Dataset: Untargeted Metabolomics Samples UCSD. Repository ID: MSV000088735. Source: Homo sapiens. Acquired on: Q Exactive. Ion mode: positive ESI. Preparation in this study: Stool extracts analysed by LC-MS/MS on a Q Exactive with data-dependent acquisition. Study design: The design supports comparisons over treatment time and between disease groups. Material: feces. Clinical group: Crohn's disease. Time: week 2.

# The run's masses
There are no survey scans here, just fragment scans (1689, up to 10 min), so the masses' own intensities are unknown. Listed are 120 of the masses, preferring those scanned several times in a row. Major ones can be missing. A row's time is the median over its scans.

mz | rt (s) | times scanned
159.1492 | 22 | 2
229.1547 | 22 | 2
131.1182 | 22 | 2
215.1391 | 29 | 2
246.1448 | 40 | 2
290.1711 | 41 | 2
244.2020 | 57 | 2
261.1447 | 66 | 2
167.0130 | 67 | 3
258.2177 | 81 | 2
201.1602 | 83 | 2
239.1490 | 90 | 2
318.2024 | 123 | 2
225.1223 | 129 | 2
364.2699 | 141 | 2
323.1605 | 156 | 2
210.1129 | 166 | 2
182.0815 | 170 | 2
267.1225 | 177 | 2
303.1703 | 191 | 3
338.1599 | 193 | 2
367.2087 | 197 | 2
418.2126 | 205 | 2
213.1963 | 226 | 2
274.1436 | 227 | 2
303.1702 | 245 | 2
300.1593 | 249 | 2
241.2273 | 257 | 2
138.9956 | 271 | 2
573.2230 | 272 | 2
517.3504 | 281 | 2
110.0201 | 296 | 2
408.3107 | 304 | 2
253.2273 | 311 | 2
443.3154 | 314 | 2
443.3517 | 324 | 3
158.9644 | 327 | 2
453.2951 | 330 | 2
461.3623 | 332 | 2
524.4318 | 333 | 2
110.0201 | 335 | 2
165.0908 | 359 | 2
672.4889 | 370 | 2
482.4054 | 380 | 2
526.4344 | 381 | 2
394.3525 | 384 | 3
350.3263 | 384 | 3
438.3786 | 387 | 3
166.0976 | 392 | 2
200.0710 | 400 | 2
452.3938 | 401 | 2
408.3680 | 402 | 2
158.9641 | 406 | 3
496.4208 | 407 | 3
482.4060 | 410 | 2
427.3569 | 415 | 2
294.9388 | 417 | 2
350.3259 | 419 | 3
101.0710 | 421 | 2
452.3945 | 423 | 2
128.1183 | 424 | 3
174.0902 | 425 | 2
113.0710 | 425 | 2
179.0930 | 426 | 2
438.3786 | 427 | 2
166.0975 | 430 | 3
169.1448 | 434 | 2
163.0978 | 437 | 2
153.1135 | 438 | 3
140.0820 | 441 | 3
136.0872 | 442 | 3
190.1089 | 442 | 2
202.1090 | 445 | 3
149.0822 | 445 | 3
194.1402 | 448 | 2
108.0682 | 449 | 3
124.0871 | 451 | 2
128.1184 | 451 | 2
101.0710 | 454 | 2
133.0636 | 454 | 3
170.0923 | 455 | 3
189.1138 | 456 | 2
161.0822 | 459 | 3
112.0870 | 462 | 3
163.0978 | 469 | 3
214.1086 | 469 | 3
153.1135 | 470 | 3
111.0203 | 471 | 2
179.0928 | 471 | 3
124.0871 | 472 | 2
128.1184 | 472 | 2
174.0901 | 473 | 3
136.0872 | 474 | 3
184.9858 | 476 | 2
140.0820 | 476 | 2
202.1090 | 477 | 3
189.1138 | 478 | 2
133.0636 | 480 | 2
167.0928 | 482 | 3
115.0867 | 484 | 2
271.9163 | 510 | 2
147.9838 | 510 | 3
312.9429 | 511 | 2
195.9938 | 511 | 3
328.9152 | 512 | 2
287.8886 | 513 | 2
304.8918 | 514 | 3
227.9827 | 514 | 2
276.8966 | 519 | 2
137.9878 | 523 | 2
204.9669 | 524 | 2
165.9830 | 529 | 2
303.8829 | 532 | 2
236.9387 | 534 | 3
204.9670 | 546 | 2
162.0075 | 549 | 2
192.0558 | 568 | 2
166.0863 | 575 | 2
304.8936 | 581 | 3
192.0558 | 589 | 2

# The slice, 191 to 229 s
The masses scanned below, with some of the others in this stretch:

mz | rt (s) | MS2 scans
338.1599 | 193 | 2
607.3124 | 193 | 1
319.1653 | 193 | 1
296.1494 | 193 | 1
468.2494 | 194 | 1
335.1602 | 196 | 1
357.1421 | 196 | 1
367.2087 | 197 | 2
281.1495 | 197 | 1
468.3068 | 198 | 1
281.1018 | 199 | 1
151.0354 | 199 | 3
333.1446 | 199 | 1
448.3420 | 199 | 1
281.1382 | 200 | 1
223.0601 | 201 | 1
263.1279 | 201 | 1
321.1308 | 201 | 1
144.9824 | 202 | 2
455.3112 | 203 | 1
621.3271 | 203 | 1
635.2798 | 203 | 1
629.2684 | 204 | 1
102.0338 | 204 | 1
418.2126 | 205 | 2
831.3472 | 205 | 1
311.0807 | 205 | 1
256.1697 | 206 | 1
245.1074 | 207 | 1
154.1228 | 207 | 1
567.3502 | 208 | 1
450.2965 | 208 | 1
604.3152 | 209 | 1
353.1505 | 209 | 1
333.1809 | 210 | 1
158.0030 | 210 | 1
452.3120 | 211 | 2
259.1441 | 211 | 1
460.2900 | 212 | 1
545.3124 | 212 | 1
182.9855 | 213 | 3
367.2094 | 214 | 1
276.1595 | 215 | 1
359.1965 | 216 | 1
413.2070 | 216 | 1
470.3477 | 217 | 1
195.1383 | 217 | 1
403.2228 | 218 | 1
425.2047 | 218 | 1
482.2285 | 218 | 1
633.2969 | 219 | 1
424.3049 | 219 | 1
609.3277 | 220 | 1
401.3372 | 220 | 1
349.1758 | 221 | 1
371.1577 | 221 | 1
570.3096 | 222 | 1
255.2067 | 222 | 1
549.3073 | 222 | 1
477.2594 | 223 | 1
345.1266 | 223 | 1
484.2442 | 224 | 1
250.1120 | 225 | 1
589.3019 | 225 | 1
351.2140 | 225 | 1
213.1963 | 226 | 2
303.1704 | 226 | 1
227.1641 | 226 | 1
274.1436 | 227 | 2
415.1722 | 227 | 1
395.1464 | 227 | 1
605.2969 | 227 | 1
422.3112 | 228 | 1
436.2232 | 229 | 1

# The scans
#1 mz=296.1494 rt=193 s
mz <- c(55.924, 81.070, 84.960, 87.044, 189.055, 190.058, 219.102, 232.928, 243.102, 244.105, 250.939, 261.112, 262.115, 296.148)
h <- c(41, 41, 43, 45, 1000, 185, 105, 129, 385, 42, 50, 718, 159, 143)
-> Meranzin, C15H18O5, [M+NH4]+, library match (level 2). SMILES COc1ccc2ccc(=O)oc2c1CC(O)C(C)(C)O. Compound class: Phenylpropanoids and polyketides / Coumarins and derivatives.
Peaks: 296.148 precursor | 261.112 C15H17O4+ (H2O + NH3 lost) | 243.102 C15H15O3+ (2 H2O + NH3 lost)

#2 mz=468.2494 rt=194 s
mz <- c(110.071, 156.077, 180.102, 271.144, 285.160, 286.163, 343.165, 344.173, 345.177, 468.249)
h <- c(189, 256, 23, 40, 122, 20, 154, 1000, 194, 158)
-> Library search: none. Ranked ion formulas (unconfirmed): C26H34N3O5+, score 0.63. If right, neutral C26H33N3O5, [M+H]+. If C26H34N3O5+: assigned ions: 343.165 C19H23N2O4+, 285.160 C17H21N2O2+, 271.144 C16H19N2O2+, 156.077 C6H10N3O2+, 110.071 C5H8N3+.

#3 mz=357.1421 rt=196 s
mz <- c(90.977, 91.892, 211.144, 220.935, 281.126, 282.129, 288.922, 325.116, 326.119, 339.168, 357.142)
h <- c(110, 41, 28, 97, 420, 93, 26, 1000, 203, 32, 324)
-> Ion C17H22N2NaO5+, likely [M+Na]+ of C17H22N2O5; structure open. Another ion of the same compound would help confirm this. Estimated probability 0.92.
Peaks: 357.142 precursor | 325.116 C16H18N2NaO4+ (CH4O lost) | 281.126 C15H18N2NaO2+ (C2H4O3 lost)

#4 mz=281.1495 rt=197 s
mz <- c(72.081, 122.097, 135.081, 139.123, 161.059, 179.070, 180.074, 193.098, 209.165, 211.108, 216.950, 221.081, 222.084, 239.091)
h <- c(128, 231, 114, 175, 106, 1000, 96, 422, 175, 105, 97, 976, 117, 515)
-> Ion formula probably C14H21N2O4+. This spectrum alone may not be enough to confirm it. Estimated probability 0.59.
Possible structures for C14H20N2O4 [M+H]+ (probability): 2-(5-aminopentanoylamino)-3-(4-hydroxyphenyl)propanoic acid, NCCCCC(=O)NC(Cc1ccc(O)cc1)C(=O)O: 0.10 | 3-methyl-2-(4-pyridin-3-yloxybutanoylamino)butanoic acid, CC(C)C(NC(=O)CCCOc1cccnc1)C(=O)O: 0.05 | other: 0.85
Peaks: 221.081 C12H13O4+ (C2H8N2 lost) | 211.108 C10H15N2O3+ (C4H6O lost) | 209.165 C12H21N2O+ (C2O3 lost) | 193.098 C10H13N2O2+ (C4H8O2 lost) | 179.070 C10H11O3+ | 161.059 C10H9O2+ | 139.123 C8H15N2+ | 135.081 C9H11O+ | 122.097 C8H12N+ | 72.081 C4H10N+

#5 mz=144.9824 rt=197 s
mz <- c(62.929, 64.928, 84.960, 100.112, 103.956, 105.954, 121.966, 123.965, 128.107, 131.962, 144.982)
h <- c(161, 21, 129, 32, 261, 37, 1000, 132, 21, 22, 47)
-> Likely inorganic or metal-containing ion. Estimated probability 0.80.

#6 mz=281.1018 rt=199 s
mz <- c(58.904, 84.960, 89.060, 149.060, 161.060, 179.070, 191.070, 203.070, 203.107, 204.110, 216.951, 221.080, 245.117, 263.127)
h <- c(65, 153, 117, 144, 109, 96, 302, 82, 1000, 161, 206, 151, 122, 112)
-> Ion formula probably C14H17O6+. Estimated probability 0.63.
Peaks: 221.080 C12H13O4+ (C2H4O2 lost) | 203.107 C13H15O2+ (CH2O4 lost) | 203.070 C12H11O3+ (C2H6O3 lost) | 191.070 C11H11O3+ (C3H6O3 lost) | 179.070 C10H11O3+ | 161.060 C10H9O2+ | 149.060 C9H9O2+ | 89.060 C4H9O2+

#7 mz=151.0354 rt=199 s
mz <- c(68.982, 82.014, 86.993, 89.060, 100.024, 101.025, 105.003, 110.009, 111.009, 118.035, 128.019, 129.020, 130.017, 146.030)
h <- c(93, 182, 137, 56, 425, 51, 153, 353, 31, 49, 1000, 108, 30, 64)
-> Likely magnesium adduct ion: MgC5H7N2O2+. Estimated probability 0.79.

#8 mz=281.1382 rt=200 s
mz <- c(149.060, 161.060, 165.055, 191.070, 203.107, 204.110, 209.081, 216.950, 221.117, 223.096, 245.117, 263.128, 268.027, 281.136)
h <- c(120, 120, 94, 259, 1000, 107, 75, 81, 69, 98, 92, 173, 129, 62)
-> Ion C15H21O5+, likely [M+H]+ of C15H20O5; structure open. Estimated probability 0.96.
Peaks: 281.136 precursor | 263.128 C15H19O4+ (H2O lost) | 245.117 C15H17O3+ (2 H2O lost) | 223.096 C12H15O4+ (C3H6O lost) | 221.117 C13H17O3+ (C2H4O2 lost) | 209.081 C11H13O4+ (C4H8O lost) | 203.107 C13H15O2+ (C2H6O3 lost) | 191.070 C11H11O3+ (C4H10O2 lost) | 165.055 C9H9O3+ | 161.060 C10H9O2+ | 149.060 C9H9O2+

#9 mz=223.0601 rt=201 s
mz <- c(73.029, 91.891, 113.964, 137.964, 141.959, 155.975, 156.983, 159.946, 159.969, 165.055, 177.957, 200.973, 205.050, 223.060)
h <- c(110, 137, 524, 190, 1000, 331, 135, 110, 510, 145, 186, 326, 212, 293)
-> Ion formula probably C11H11O5+. This spectrum alone may not be enough to confirm it. Much of the strong signal is not assigned to this ion.

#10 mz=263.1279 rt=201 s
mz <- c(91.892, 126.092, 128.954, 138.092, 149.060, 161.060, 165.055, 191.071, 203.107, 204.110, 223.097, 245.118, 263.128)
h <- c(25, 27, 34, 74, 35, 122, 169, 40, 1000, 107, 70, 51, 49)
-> Comes out with scan 8, and together they fit one molecule, C15H20O5, as [M+H]+ there and [M+H-H2O]+ here. The ion is then C15H19O4+.
Peaks: 263.128 precursor | 245.118 C15H17O3+ (H2O lost) | 223.097 C12H15O4+ (C3H4 lost) | 203.107 C13H15O2+ (C2H4O2 lost) | 165.055 C9H9O3+ (C6H10O lost) | 161.060 C10H9O2+

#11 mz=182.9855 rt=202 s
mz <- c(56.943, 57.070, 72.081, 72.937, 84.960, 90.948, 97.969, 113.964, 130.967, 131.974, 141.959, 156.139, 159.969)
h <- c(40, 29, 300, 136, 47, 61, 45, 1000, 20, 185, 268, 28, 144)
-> Likely iron adduct ion: FeC5H7N2O2+. Estimated probability 0.82.

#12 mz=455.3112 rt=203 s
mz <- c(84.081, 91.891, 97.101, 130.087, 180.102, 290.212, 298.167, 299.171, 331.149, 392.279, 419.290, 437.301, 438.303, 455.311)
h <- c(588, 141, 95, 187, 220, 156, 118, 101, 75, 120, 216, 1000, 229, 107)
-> Ion formula C24H43N2O6+; adduct and structure open. Estimated probability 0.99.
Peaks: 455.311 precursor | 437.301 C24H41N2O5+ (H2O lost) | 419.290 C24H39N2O4+ (2 H2O lost) | 392.279 C23H38NO4+ (CH5NO2 lost) | 290.212 C18H28NO2+ | 180.102 C10H14NO2+ | 130.087 C6H12NO2+ | 97.101 C7H13+ | 84.081 C5H10N+

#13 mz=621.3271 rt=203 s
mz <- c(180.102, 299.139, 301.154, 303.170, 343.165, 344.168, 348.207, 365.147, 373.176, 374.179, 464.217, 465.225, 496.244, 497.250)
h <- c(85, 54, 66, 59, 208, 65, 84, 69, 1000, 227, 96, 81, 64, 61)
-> Ion formula probably C34H45N4O7+. Estimated probability 0.74.
Peaks: 496.244 C27H34N3O6+ | 464.217 C26H30N3O5+ | 373.176 C20H25N2O5+ | 348.207 C22H26N3O+ | 343.165 C19H23N2O4+ | 303.170 C17H23N2O3+ | 301.154 C17H21N2O3+ | 299.139 C17H19N2O3+ | 180.102 C10H14NO2+

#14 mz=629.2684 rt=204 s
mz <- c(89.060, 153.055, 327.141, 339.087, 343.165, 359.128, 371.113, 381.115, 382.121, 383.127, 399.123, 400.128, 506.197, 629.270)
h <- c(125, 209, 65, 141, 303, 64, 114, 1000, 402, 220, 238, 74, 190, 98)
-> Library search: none. No confident formula. Small ions: 153.055 C8H9O3+, 89.060 C4H9O2+.

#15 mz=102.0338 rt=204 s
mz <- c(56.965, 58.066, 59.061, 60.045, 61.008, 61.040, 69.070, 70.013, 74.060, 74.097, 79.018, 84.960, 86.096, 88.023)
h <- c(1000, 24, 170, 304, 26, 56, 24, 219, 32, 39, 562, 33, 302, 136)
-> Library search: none. No confident formula.

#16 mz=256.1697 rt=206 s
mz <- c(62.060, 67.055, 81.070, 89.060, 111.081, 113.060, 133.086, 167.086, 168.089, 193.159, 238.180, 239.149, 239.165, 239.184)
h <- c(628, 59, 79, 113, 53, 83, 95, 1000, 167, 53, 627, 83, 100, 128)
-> Ion formula probably C17H22NO+. Estimated probability 0.70. Likely class: Benzene and substituted derivatives.
Peaks: 167.086 C13H11+ (C4H11NO lost) | 111.081 C7H11O+ | 81.070 C6H9+ | 67.055 C5H7+ | 62.060 C2H8NO+

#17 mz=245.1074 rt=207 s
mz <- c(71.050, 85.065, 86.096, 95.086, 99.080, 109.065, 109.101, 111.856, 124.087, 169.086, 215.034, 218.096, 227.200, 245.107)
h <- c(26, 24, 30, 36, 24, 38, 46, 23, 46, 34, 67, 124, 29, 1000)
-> Ion formula probably C17H13N2+. A better scan would help confirm this.

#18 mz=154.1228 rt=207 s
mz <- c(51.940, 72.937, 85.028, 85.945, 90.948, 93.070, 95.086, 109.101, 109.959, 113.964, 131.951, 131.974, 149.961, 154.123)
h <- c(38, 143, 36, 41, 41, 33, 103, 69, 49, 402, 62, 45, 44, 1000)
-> Likely inorganic or metal-containing ion. Estimated probability 0.80.

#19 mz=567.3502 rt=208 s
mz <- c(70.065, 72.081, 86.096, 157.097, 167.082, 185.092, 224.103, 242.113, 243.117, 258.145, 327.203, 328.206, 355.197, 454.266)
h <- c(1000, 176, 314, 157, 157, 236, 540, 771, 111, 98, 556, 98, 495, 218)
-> Ion C27H47N6O7+, likely [M+H]+ of C27H46N6O7; structure open. Estimated probability 0.95. Likely class: Carboxylic acids and derivatives.
Possible structures for C27H46N6O7 [M+H]+ (probability): Cyclo(glycylleucylvalylleucylprolylseryl), CC(C)CC1N=C(O)C(C(C)C)N=C(O)C(CC(C)C)N=C(O)CN=C(O)C(CO)N=C(O)C2CCCN2C1=O: 0.09 | CCC(C)C1NC(=O)CNC(=O)C(CO)NC(=O)C2CCCN2C(=O)C(C(C)CC)NC(=O)C(C(C)C)NC1=O (in silico): 0.06 | other: 0.85
Peaks: 454.266 C21H36N5O6+ | 355.197 C16H27N4O5+ | 327.203 C15H27N4O4+ | 258.145 C11H20N3O4+ | 242.113 C10H16N3O4+ | 224.103 C10H14N3O3+ | 185.092 C8H13N2O3+ | 167.082 C8H11N2O2+ | 157.097 C7H13N2O2+ | 86.096 C5H12N+ | 72.081 C4H10N+ | 70.065 C4H8N+

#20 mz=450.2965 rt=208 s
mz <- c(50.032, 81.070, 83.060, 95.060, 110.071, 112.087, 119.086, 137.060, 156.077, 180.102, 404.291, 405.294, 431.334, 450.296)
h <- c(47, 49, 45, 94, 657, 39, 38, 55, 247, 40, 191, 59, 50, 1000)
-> Ion C24H40N3O5+, likely [M+H]+ of C24H39N3O5; structure open. Estimated probability 0.72. Likely class: Carboxylic acids and derivatives.
Peaks: 450.296 precursor | 404.291 C23H38N3O3+ (CH2O2 lost) | 180.102 C10H14NO2+ | 156.077 C6H10N3O2+ | 137.060 C8H9O2+ | 119.086 C9H11+ | 112.087 C5H10N3+ | 110.071 C5H8N3+ | 95.060 C5H7N2+ | 83.060 C4H7N2+ | 81.070 C6H9+

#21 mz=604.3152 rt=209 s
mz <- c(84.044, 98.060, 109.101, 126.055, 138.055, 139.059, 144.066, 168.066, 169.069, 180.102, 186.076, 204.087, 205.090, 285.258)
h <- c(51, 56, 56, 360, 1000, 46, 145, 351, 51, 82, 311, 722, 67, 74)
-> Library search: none. No confident formula. Small ions: 168.066 C8H10NO3+, 144.066 C6H10NO3+, 138.055 C7H8NO2+, 126.055 C6H8NO2+, 109.101 C8H13+, 98.060 C5H8NO+, 84.044 C4H6NO+.

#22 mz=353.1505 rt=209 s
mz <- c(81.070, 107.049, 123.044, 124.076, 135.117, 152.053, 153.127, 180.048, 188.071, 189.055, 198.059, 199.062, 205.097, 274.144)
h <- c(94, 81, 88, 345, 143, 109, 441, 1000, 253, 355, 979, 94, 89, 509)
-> Ion formula probably C20H21N2O4+. A better scan would help confirm this. Much of the strong signal is not assigned to this ion.

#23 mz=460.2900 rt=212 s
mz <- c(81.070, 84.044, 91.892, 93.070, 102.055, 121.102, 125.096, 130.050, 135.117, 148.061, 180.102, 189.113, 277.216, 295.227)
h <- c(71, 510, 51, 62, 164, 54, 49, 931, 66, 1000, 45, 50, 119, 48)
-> Ion C23H42NO8+, likely [M+H]+ of C23H41NO8; structure open. Estimated probability 0.93. Likely class: Carboxylic acids and derivatives.
Peaks: 295.227 C18H31O3+ | 277.216 C18H29O2+ | 189.113 C9H17O4+ | 180.102 C10H14NO2+ | 148.061 C5H10NO4+ | 135.117 C10H15+ | 130.050 C5H8NO3+ | 125.096 C8H13O+ | 121.102 C9H13+ | 102.055 C4H8NO2+ | 93.070 C7H9+ | 84.044 C4H6NO+ | 81.070 C6H9+

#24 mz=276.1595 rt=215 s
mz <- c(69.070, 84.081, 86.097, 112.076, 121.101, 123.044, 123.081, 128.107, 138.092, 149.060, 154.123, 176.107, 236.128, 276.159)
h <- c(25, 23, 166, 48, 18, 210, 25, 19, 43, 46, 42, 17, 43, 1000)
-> Ion C16H22NO3+, likely [M+H]+ of C16H21NO3; structure open. Estimated probability 0.93.
Possible structures for C16H21NO3 [M+H]+ (probability): O=C(C=CCCc1ccc(O)c(O)c1)N1CCCCC1 (in silico): 0.18 | other: 0.82
Peaks: 276.159 precursor | 236.128 C13H18NO3+ (C3H4 lost) | 176.107 C11H14NO+ | 154.123 C9H16NO+ | 149.060 C9H9O2+ | 138.092 C8H12NO+ | 128.107 C7H14NO+ | 123.081 C8H11O+ | 123.044 C7H7O2+ | 121.101 C9H13+ | 112.076 C6H10NO+ | 86.097 C5H12N+ | 84.081 C5H10N+ | 69.070 C5H9+

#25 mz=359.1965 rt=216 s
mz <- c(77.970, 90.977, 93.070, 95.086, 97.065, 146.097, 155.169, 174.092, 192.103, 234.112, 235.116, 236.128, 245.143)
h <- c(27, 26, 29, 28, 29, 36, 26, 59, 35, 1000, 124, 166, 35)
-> Ion formula C20H27N2O4+; adduct and structure open. Estimated probability 0.94.
Peaks: 236.128 C13H18NO3+ | 234.112 C13H16NO3+ | 174.092 C11H12NO+

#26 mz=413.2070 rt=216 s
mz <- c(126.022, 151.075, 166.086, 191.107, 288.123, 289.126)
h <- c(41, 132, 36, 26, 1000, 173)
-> Ion formula probably C23H29N2O5+. A better scan would help confirm this. Estimated probability 0.73.
Peaks: 288.123 C16H18NO4+ | 151.075 C9H11O2+

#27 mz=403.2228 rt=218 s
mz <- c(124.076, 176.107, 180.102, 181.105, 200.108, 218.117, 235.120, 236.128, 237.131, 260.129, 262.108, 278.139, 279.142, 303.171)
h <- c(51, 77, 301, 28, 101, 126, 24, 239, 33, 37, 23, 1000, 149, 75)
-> Ion C22H31N2O5+, likely [M+H]+ of C22H30N2O5; structure open. Estimated probability 0.90. Likely class: Carboxylic acids and derivatives. Another ion of the same compound would help confirm this.
Peaks: 303.171 C17H23N2O3+ | 278.139 C15H20NO4+ | 236.128 C13H18NO3+ | 218.117 C13H16NO2+ | 200.108 C13H14NO+ | 180.102 C10H14NO2+ | 176.107 C11H14NO+ | 124.076 C7H10NO+

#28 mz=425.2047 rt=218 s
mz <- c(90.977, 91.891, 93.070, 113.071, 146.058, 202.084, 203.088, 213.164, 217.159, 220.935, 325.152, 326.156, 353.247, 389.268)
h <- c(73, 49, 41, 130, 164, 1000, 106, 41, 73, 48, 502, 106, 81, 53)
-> Elutes with scan 27, and the two masses fit one molecule, C22H30N2O5, as [M+H]+ there and [M+Na]+ here. That would make the ion C22H30N2NaO5+.
Peaks: 325.152 C17H22N2NaO3+ | 217.159 C15H21O+ | 213.164 C16H21+ | 202.084 C10H13NNaO2+ | 146.058 C7H9NNaO+ | 113.071 C5H9N2O+ | 93.070 C7H9+

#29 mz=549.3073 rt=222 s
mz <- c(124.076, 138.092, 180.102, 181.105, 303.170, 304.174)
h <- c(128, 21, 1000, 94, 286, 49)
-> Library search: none. Ranked ion formulas (unconfirmed): C31H41N4O5+, score 0.25. Small ions: 124.076 C7H10NO+.

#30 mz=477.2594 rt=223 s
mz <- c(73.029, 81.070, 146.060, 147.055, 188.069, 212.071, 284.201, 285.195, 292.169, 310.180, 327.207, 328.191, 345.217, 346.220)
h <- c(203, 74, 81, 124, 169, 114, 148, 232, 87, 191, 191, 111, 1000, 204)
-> Ion C25H37N2O7+, likely [M+H]+ of C25H36N2O7; structure open. A better scan would help confirm this. Estimated probability 0.79.
Peaks: 345.217 C20H29N2O3+ | 328.191 C20H26NO3+ | 327.207 C20H27N2O2+ | 310.180 C20H24NO2+ | 284.201 C19H26NO+ | 212.071 C13H10NO2+ | 147.055 C8H7N2O+ | 146.060 C9H8NO+ | 81.070 C6H9+ | 73.029 C3H5O2+

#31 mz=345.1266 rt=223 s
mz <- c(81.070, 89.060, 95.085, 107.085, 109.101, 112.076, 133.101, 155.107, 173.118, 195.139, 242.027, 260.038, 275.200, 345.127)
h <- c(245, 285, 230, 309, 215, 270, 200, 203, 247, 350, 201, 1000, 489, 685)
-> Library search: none. No confident formula. Small ions: 155.107 C9H15O2+, 133.101 C10H13+, 112.076 C6H10NO+, 109.101 C8H13+, 107.085 C8H11+, 95.085 C7H11+, 89.060 C4H9O2+, 81.070 C6H9+.

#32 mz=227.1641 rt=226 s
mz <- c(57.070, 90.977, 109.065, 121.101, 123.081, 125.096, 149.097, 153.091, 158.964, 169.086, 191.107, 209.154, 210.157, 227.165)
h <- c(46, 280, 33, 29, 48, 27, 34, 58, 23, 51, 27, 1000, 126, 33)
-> Ion formula C13H23O3+; adduct and structure open. Estimated probability 1.00.
Peaks: 227.165 precursor | 209.154 C13H21O2+ (H2O lost) | 169.086 C9H13O3+ (C4H10 lost) | 153.091 C9H13O2+ (C4H10O lost) | 123.081 C8H11O+ | 57.070 C4H9+

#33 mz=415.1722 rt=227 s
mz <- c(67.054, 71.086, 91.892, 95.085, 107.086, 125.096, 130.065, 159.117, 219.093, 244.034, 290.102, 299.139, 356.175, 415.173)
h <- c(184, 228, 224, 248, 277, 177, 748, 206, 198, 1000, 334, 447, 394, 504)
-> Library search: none. No confident formula. Small ions: 159.117 C12H15+, 130.065 C9H8N+, 125.096 C8H13O+, 107.086 C8H11+, 95.085 C7H11+, 71.086 C5H11+, 67.054 C5H7+.

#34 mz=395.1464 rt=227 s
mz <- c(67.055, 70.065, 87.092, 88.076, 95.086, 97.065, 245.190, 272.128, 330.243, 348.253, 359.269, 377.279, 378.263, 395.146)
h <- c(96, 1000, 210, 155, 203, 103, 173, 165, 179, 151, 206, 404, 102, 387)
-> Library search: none. No confident formula. Small ions: 97.065 C6H9O+, 95.086 C7H11+, 88.076 C4H10NO+, 87.092 C4H11N2+, 70.065 C4H8N+, 67.055 C5H7+.

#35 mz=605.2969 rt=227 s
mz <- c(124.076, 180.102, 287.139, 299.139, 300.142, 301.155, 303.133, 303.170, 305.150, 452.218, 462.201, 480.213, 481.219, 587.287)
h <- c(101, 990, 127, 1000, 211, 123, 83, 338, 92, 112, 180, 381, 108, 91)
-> Ion C33H41N4O7+, likely [M+H]+ of C33H40N4O7; structure open. Estimated probability 0.95. Likely class: Tetrapyrroles and derivatives.
Peaks: 587.287 C33H39N4O6+ (H2O lost) | 480.213 C26H30N3O6+ | 462.201 C26H28N3O5+ | 452.218 C25H30N3O5+ | 305.150 C16H21N2O4+ | 303.170 C17H23N2O3+ | 303.133 C16H19N2O4+ | 301.155 C17H21N2O3+ | 299.139 C17H19N2O3+ | 287.139 C16H19N2O3+ | 180.102 C10H14NO2+ | 124.076 C7H10NO+

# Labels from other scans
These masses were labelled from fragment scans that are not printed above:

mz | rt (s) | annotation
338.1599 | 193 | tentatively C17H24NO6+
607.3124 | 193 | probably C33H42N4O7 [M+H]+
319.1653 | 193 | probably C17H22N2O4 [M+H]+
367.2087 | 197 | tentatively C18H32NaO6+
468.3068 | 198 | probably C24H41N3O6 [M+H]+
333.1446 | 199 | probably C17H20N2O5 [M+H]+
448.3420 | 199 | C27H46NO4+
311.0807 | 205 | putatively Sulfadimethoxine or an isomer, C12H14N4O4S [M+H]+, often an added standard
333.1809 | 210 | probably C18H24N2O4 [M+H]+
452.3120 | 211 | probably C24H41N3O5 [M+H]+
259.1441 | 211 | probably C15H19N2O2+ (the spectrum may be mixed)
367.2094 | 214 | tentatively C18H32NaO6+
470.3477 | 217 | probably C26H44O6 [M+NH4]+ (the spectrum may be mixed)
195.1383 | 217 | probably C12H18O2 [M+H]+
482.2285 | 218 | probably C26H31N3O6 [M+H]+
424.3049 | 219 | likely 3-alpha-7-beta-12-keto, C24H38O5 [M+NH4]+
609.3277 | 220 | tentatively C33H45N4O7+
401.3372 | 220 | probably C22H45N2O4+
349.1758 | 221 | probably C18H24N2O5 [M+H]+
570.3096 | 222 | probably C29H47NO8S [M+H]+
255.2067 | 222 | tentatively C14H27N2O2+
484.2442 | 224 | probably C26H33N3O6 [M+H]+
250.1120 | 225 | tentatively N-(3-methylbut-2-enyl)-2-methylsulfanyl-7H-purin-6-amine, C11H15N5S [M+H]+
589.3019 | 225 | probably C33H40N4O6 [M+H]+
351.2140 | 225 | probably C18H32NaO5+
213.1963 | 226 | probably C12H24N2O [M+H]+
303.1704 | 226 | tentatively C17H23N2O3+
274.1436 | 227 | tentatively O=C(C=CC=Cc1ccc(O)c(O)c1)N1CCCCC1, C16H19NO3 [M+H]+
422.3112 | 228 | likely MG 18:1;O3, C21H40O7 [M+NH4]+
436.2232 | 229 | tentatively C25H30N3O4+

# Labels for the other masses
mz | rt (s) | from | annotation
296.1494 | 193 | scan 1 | putatively Meranzin, C15H18O5 [M+NH4]+
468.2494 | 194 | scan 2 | unknown
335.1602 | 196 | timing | probably [M+H]+ of the molecule that gives 357.1421 (C17H22N2O5)
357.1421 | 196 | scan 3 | probably C17H22N2O5 [M+Na]+
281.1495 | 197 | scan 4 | tentatively C14H21N2O4+
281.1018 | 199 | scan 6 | tentatively C14H17O6+
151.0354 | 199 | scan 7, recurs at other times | probably a magnesium adduct ion (perhaps background, or a peak's tail)
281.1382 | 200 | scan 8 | probably C15H20O5 [M+H]+
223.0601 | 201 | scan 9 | tentatively C11H11O5+ (the spectrum may be mixed)
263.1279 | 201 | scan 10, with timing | probably [M+H-H2O]+ of the molecule that gives 281.1382 (C15H20O5)
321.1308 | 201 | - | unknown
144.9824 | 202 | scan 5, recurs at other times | probably an inorganic or metal-containing ion (perhaps background, or a peak's tail)
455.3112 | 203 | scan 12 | C24H43N2O6+
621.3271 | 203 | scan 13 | tentatively C34H45N4O7+
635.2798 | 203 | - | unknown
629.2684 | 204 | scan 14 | unknown
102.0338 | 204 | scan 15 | unknown
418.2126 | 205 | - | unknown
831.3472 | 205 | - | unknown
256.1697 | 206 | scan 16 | tentatively C17H22NO+
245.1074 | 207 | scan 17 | tentatively C17H13N2+
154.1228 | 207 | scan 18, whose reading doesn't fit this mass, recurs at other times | unknown (perhaps background, or a peak's tail)
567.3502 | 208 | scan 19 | probably C27H46N6O7 [M+H]+
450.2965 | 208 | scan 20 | probably C24H39N3O5 [M+H]+
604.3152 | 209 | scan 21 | unknown
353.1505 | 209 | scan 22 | tentatively C20H21N2O4+ (the spectrum may be mixed)
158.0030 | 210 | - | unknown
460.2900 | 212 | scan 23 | probably C23H41NO8 [M+H]+
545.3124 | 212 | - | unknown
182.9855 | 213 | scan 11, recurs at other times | probably an iron adduct ion (perhaps background, or a peak's tail)
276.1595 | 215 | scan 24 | probably C16H21NO3 [M+H]+
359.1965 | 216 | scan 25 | C20H27N2O4+
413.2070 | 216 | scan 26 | tentatively C23H29N2O5+
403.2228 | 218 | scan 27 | probably C22H30N2O5 [M+H]+
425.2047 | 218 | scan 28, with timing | probably [M+Na]+ of the molecule that gives 403.2228 (C22H30N2O5)
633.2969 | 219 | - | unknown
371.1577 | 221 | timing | probably [M+Na]+ of the molecule that gives 349.1758 (C18H24N2O5)
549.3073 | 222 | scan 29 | unknown
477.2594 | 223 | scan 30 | probably C25H36N2O7 [M+H]+
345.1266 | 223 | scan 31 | unknown
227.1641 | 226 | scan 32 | C13H23O3+
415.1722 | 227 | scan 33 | unknown
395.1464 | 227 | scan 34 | unknown
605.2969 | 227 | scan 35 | probably C33H40N4O7 [M+H]+

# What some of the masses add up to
- At 196 s, 2 masses probably come from one molecule, C17H22N2O5: 357.1421 [M+Na]+ and 335.1602 [M+H]+.
- At 200 s, 2 masses probably come from one molecule, C15H20O5: 281.1382 [M+H]+ and 263.1279 [M+H-H2O]+.
- At 218 s, 2 masses probably come from one molecule, C22H30N2O5: 403.2228 [M+H]+ and 425.2047 [M+Na]+.
- At 221 s, 2 masses probably come from one molecule, C18H24N2O5: 349.1758 [M+H]+ and 371.1577 [M+Na]+.